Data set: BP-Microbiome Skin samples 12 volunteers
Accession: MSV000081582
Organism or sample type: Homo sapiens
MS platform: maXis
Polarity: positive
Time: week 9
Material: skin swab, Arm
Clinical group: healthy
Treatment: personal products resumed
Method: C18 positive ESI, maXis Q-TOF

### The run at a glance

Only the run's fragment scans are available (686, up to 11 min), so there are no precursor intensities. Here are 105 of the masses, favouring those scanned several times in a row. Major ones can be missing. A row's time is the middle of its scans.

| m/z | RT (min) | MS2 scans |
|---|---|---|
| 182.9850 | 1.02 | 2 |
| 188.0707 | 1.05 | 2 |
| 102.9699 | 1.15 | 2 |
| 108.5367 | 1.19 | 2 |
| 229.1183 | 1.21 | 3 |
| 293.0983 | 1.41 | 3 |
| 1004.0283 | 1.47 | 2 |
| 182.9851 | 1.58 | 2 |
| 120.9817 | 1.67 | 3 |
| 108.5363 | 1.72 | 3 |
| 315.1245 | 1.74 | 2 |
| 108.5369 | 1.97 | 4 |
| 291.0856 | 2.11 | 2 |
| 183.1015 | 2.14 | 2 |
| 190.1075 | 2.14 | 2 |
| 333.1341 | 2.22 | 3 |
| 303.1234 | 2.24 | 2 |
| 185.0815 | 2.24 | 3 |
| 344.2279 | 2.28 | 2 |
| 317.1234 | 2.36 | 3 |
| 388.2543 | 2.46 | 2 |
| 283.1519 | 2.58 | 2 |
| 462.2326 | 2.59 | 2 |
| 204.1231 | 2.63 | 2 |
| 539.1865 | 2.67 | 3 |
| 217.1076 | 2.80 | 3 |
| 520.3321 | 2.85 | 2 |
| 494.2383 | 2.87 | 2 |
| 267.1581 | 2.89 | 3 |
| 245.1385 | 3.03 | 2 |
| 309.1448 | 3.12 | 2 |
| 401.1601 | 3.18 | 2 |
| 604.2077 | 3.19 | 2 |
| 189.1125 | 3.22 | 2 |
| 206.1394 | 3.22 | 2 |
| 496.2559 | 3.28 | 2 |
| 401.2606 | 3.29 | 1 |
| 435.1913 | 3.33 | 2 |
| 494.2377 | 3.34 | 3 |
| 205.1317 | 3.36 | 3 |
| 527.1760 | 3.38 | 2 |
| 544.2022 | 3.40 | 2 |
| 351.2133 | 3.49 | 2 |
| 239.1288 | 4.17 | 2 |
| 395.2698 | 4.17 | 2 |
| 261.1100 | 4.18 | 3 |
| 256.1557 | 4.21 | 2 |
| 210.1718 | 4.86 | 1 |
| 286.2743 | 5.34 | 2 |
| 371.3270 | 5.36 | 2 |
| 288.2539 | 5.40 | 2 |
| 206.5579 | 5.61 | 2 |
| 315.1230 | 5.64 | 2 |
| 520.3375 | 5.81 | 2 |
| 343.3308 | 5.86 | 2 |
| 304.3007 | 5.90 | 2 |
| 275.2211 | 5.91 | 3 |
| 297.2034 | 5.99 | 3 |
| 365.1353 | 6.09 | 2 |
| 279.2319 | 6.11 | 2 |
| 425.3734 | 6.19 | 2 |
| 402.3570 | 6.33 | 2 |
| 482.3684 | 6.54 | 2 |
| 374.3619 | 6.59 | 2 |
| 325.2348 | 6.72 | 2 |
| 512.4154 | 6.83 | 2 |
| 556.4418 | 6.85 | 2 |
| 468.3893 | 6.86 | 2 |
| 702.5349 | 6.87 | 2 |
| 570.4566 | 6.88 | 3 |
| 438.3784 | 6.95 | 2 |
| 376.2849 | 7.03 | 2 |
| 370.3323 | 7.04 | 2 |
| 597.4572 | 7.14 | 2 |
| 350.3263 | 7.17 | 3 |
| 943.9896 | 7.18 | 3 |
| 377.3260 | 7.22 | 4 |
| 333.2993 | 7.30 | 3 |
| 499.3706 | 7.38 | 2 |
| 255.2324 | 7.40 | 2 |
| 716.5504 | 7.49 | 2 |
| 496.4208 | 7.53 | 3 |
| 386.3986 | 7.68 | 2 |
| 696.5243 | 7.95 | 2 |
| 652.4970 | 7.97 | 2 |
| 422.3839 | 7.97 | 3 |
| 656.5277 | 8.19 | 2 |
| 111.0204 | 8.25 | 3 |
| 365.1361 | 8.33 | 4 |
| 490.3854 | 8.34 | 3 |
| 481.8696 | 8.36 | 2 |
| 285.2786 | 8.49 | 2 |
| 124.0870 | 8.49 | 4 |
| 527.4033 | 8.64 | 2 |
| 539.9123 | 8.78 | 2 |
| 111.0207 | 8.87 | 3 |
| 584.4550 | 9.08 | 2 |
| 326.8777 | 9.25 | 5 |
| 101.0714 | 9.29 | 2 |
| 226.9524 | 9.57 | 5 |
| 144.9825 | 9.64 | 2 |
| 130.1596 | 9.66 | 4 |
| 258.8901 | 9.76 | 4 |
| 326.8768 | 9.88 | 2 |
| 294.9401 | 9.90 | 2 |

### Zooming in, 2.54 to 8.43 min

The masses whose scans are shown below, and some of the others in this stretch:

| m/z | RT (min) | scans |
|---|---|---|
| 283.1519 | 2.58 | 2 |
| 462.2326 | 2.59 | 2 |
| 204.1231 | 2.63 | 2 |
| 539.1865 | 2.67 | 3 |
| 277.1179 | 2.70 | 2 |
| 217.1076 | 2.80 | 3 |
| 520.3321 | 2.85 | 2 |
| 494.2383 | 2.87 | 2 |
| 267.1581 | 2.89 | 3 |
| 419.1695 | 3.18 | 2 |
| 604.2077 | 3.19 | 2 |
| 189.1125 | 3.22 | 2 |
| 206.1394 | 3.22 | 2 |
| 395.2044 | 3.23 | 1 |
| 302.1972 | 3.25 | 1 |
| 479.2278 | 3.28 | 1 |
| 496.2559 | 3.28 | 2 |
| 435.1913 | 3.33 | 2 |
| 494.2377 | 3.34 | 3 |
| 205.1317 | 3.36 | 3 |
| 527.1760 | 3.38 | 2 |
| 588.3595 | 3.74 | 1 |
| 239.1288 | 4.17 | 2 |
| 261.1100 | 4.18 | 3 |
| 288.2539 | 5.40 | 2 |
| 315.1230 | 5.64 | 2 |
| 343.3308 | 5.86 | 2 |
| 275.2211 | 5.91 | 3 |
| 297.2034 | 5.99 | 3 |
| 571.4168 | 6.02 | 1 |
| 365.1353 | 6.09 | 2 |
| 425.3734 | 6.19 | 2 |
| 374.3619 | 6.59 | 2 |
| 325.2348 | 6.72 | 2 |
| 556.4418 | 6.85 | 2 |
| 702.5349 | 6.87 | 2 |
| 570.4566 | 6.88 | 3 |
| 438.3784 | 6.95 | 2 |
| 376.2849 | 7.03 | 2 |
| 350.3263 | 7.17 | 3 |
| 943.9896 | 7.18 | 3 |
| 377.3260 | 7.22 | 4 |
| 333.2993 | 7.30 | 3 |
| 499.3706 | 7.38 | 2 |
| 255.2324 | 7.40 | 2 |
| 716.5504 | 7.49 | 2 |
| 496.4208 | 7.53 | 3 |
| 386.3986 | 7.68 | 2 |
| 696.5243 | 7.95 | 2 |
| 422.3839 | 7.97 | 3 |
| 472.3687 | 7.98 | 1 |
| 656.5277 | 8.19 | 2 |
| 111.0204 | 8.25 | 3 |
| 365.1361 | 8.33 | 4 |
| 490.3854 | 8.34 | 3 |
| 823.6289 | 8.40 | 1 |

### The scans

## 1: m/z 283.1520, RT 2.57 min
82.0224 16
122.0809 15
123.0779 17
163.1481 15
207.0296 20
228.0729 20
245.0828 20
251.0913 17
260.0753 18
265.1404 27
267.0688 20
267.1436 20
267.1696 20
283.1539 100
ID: Neutral losses: H2O to 265.1404. Fragments with one fitting formula: 163.1481 C12H19+, 122.0809 C4H12NO3+.

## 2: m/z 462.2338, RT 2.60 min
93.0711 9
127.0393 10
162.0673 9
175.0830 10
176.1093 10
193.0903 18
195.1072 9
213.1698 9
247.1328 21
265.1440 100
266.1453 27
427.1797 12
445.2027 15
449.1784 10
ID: Ion C21H36NO10+, likely [M+NH4]+ of C21H32O10; structure open.
Peak formulas, by exact mass:
- m/z 93.0711 C7H9+
- m/z 127.0393 C6H7O3+
- m/z 247.1328 C15H19O3+
- m/z 265.1440 C15H21O4+
- m/z 445.2027 C21H33O10+ loss of NH3
Candidates for C21H32O10 [M+NH4]+, with the chance of each:
- dihydrophaseic acid 4-O-glucoside, CC(C=CC1(O)C2(C)COC1(C)CC(OC1OC(CO)C(O)C(O)C1O)C2)=CC(=O)O, p=0.43
- other, p=0.57

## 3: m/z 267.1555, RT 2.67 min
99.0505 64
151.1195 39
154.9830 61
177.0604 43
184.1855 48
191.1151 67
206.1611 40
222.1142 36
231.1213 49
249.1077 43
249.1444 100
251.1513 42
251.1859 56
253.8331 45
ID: Neutral losses: H2O to 249.1444.

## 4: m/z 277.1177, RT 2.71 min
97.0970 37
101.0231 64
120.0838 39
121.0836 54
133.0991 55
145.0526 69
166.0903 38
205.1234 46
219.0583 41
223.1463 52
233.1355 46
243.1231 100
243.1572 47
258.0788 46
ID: Tentative composition C14H17N2O4+. This scan alone may not settle the call. Some main peaks are unassigned, so the spectrum may be mixed.

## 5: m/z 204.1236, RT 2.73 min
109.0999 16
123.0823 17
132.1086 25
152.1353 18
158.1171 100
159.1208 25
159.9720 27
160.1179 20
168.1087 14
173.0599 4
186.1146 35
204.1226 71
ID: Tentative composition C9H18NO4+.

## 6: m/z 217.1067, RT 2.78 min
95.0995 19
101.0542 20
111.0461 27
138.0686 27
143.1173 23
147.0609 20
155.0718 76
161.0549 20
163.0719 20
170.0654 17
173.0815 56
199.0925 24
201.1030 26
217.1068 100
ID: The ion is C10H17O5+. This scan alone may not settle the call.

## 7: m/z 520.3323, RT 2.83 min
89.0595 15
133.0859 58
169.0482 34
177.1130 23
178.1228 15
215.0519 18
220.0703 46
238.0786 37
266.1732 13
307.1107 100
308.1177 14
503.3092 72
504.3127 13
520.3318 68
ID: Tentative composition C22H50NO12+.

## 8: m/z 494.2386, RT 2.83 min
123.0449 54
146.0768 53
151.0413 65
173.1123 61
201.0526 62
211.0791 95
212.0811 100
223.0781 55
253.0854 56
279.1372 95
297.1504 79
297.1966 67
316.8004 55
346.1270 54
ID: Tentative composition C25H36NO9+.
Peak formulas, by exact mass:
- m/z 123.0449 C7H7O2+
- m/z 201.0526 C12H9O3+
- m/z 211.0791 C7H15O7+
- m/z 253.0854 C16H13O3+
- m/z 346.1270 C18H20NO6+

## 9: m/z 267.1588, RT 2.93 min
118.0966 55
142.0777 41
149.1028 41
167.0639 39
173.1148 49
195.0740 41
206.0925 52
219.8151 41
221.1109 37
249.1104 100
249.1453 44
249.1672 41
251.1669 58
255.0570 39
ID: Fragments with one fitting formula: 118.0966 C4H12N3O+.

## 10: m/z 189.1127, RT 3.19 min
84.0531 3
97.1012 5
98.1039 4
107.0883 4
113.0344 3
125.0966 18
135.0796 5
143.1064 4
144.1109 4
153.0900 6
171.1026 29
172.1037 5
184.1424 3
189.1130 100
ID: Ion C9H17O4+, likely [M+H]+ of C9H16O4; structure open.
Peak formulas, by exact mass:
- m/z 97.1012 C7H13+ loss of C2H4O4
- m/z 125.0966 C8H13O+ loss of CH2O2 + H2O
- m/z 135.0796 C9H11O+ loss of 3 H2O
- m/z 143.1064 C8H15O2+ loss of CH2O2
- m/z 153.0900 C9H13O2+ loss of 2 H2O
- m/z 171.1026 C9H15O3+ loss of H2O
- m/z 189.1130 C9H17O4+ precursor
Candidates for C9H16O4 [M+H]+, with the chance of each:
- Azelaic acid, O=C(O)CCCCCCCC(=O)O, p=0.32
- other, p=0.68

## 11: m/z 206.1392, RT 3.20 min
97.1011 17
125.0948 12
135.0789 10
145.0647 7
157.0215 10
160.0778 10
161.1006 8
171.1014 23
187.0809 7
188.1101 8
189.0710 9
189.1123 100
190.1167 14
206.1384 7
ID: Comes out with scan 10, and together they fit one molecule, C9H16O4, as [M+H]+ there and [M+NH4]+ here. Likely Azelaic acid, O=C(O)CCCCCCCC(=O)O (C9H16O4, [M+NH4]+). Likely class: Fatty Acyls. This scan alone may not settle the call.
Peak formulas, by exact mass:
- m/z 97.1011 C7H13+
- m/z 125.0948 C8H13O+
- m/z 135.0789 C9H11O+
- m/z 171.1014 C9H15O3+ loss of H2O + NH3
- m/z 189.1123 C9H17O4+ loss of NH3
- m/z 206.1384 C9H20NO4+ precursor
Candidates for C9H16O4 [M+NH4]+, with the chance of each:
- Azelaic acid, O=C(O)CCCCCCCC(=O)O, p=0.84
- other, p=0.16

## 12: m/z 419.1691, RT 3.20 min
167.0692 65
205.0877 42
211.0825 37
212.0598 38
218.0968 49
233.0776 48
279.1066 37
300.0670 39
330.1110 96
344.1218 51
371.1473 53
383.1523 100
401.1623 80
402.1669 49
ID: Tentative composition C22H27O8+. Likely class: Furanoid lignans.
Peak formulas, by exact mass:
- m/z 167.0692 C9H11O3+
- m/z 211.0825 C7H15O7+
- m/z 279.1066 C11H19O8+
- m/z 371.1473 C21H23O6+ loss of CH4O2
- m/z 401.1623 C22H25O7+ loss of H2O

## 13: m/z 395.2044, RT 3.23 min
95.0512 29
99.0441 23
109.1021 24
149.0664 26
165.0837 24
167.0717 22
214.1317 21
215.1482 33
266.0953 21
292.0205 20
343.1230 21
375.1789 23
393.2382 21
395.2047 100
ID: The ion is C19H32NaO7+. This ion alone may not settle the call. Some main peaks are unassigned, so the spectrum may be mixed.

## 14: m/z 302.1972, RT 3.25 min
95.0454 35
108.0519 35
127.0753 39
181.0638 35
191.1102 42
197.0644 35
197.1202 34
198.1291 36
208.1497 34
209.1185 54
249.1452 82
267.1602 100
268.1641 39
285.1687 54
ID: Tentative composition C15H28NO5+. Some main peaks are unassigned, so the spectrum may be mixed.

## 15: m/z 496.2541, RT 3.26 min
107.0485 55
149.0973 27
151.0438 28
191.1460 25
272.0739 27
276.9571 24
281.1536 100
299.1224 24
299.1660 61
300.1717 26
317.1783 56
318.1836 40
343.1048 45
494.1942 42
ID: Tentative composition C25H38NO9+. This scan alone may not settle the call.

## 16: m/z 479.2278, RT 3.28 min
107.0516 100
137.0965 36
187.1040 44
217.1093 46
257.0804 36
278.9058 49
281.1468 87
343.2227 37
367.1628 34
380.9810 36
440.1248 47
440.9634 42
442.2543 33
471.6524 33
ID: Tentative composition C25H35O9+. This scan alone may not settle the call. Some main peaks are unassigned, so the spectrum may be mixed.

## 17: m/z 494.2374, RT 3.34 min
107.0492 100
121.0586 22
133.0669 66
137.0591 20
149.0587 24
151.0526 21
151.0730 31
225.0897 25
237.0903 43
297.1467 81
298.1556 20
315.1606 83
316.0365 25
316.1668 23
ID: Likely O=C(CCc1ccc(O)cc1)CC(CCc1ccc(O)cc1)OC1OC(CO)C(O)C(O)C1O or a close isomer (C25H32O9, [M+NH4]+).
Peak formulas, by exact mass:
- m/z 107.0492 C7H7O+
- m/z 137.0591 C8H9O2+
- m/z 149.0587 C9H9O2+
- m/z 151.0526 C12H7+
- m/z 225.0897 C15H13O2+
- m/z 237.0903 C16H13O2+
- m/z 297.1467 C19H21O3+
- m/z 315.1606 C19H23O4+
Candidates for C25H32O9 [M+NH4]+, with the chance of each:
- O=C(CCc1ccc(O)cc1)CC(CCc1ccc(O)cc1)OC1OC(CO)C(O)C(O)C1O, p=0.37
- O=C(CCc1ccc(O)cc1)CC(CCc1ccc(O)cc1)OCC1OC(O)C(O)C(O)C1O, p=0.04
- O=C(CCc1ccc(OC2OC(CO)C(O)C(O)C2O)cc1)CC(O)CCc1ccc(O)cc1 (in silico), p=0.03
- other, p=0.56

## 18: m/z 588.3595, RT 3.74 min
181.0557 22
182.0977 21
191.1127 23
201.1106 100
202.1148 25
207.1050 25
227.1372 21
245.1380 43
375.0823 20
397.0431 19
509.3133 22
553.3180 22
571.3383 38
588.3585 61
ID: Neutral losses: H2O + NH3 to 553.3180.

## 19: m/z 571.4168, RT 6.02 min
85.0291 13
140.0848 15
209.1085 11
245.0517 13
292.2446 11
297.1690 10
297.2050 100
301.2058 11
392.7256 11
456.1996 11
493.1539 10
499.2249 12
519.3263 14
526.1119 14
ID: Tentative composition C30H60NaO8+. This ion alone may not settle the call. Some main peaks are unassigned, so the spectrum may be mixed.

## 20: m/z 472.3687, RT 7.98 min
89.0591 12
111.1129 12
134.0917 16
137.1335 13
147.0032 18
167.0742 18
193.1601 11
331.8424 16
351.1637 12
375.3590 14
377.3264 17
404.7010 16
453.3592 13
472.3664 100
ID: Fragments with one fitting formula: 137.1335 C10H17+, 89.0591 C4H9O2+.

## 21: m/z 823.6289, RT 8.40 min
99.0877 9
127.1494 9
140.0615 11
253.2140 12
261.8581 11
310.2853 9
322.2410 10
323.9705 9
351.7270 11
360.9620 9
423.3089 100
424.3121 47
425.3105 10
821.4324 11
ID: Tentative composition C46H88NaO10+.
Peak formulas, by exact mass:
- m/z 127.1494 C9H19+

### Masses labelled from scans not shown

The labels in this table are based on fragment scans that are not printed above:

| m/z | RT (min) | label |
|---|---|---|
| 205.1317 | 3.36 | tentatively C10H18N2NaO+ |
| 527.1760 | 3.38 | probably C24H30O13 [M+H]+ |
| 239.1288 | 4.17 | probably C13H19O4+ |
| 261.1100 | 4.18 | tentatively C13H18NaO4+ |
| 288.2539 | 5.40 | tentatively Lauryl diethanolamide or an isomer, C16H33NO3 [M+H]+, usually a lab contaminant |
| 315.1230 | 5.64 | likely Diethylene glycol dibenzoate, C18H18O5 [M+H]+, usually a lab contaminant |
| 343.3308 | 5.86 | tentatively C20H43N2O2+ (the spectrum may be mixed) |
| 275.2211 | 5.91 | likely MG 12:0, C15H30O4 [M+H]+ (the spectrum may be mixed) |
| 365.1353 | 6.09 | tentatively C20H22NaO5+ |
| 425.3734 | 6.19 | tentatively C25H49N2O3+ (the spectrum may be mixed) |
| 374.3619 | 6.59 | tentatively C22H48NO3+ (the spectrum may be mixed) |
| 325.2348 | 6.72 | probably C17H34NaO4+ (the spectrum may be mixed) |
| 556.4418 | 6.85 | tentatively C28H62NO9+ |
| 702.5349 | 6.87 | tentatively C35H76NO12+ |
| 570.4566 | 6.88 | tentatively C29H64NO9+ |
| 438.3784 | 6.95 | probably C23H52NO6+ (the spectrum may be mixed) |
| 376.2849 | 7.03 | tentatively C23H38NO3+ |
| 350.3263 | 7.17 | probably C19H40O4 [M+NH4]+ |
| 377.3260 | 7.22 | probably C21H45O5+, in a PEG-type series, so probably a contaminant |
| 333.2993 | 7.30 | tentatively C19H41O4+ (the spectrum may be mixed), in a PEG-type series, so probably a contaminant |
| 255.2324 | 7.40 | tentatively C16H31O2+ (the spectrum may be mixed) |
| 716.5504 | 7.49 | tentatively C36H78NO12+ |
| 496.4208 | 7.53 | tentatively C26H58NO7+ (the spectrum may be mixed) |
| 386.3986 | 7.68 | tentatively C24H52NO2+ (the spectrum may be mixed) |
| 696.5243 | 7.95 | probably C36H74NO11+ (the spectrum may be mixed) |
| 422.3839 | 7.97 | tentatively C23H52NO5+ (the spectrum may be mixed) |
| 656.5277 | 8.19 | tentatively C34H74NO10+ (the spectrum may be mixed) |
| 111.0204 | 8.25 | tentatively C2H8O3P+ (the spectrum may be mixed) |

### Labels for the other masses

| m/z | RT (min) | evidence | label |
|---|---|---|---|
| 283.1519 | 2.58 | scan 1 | unknown |
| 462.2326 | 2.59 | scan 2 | probably C21H32O10 [M+NH4]+ |
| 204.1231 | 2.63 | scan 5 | tentatively C9H18NO4+ |
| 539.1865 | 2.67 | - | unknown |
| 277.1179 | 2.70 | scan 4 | tentatively C14H17N2O4+ (the spectrum may be mixed) |
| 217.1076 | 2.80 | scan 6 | probably C10H17O5+ |
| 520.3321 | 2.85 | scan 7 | tentatively C22H50NO12+ |
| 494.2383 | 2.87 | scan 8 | tentatively C25H36NO9+ |
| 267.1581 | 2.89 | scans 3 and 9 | unknown |
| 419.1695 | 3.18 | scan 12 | tentatively C22H27O8+ |
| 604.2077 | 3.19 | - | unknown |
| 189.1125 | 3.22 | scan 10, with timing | probably [M+H]+ of the molecule that gives 206.1394 (likely Azelaic acid) |
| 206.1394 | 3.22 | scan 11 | likely Azelaic acid, C9H16O4 [M+NH4]+ |
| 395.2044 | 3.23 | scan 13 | probably C19H32NaO7+ (the spectrum may be mixed) |
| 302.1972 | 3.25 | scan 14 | tentatively C15H28NO5+ (the spectrum may be mixed) |
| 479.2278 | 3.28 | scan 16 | tentatively C25H35O9+ (the spectrum may be mixed) |
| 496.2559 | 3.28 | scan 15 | tentatively C25H38NO9+ |
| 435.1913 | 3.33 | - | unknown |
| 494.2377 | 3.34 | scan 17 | likely O=C(CCc1ccc(O)cc1)CC(CCc1ccc(O)cc1)OC1OC(CO)C(O)C(O)C1O or an isomer, C25H32O9 [M+NH4]+ |
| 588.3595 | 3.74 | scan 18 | unknown |
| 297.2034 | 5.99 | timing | probably [M+Na]+ of the molecule that gives 275.2211 (likely MG 12:0) |
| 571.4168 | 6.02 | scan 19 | tentatively C30H60NaO8+ (the spectrum may be mixed) |
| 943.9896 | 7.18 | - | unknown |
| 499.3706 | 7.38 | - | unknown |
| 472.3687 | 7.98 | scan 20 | unknown |
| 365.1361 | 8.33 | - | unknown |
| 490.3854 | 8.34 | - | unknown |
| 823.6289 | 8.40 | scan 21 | tentatively C46H88NaO10+ |

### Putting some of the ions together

- At 3.22 min, 2 masses probably come from one molecule, likely Azelaic acid (C9H16O4): 206.1394 [M+NH4]+ and 189.1125 [M+H]+.
- At 5.91 min, 2 masses probably come from one molecule, likely MG 12:0 (C15H30O4): 275.2211 [M+H]+ and 297.2034 [M+Na]+.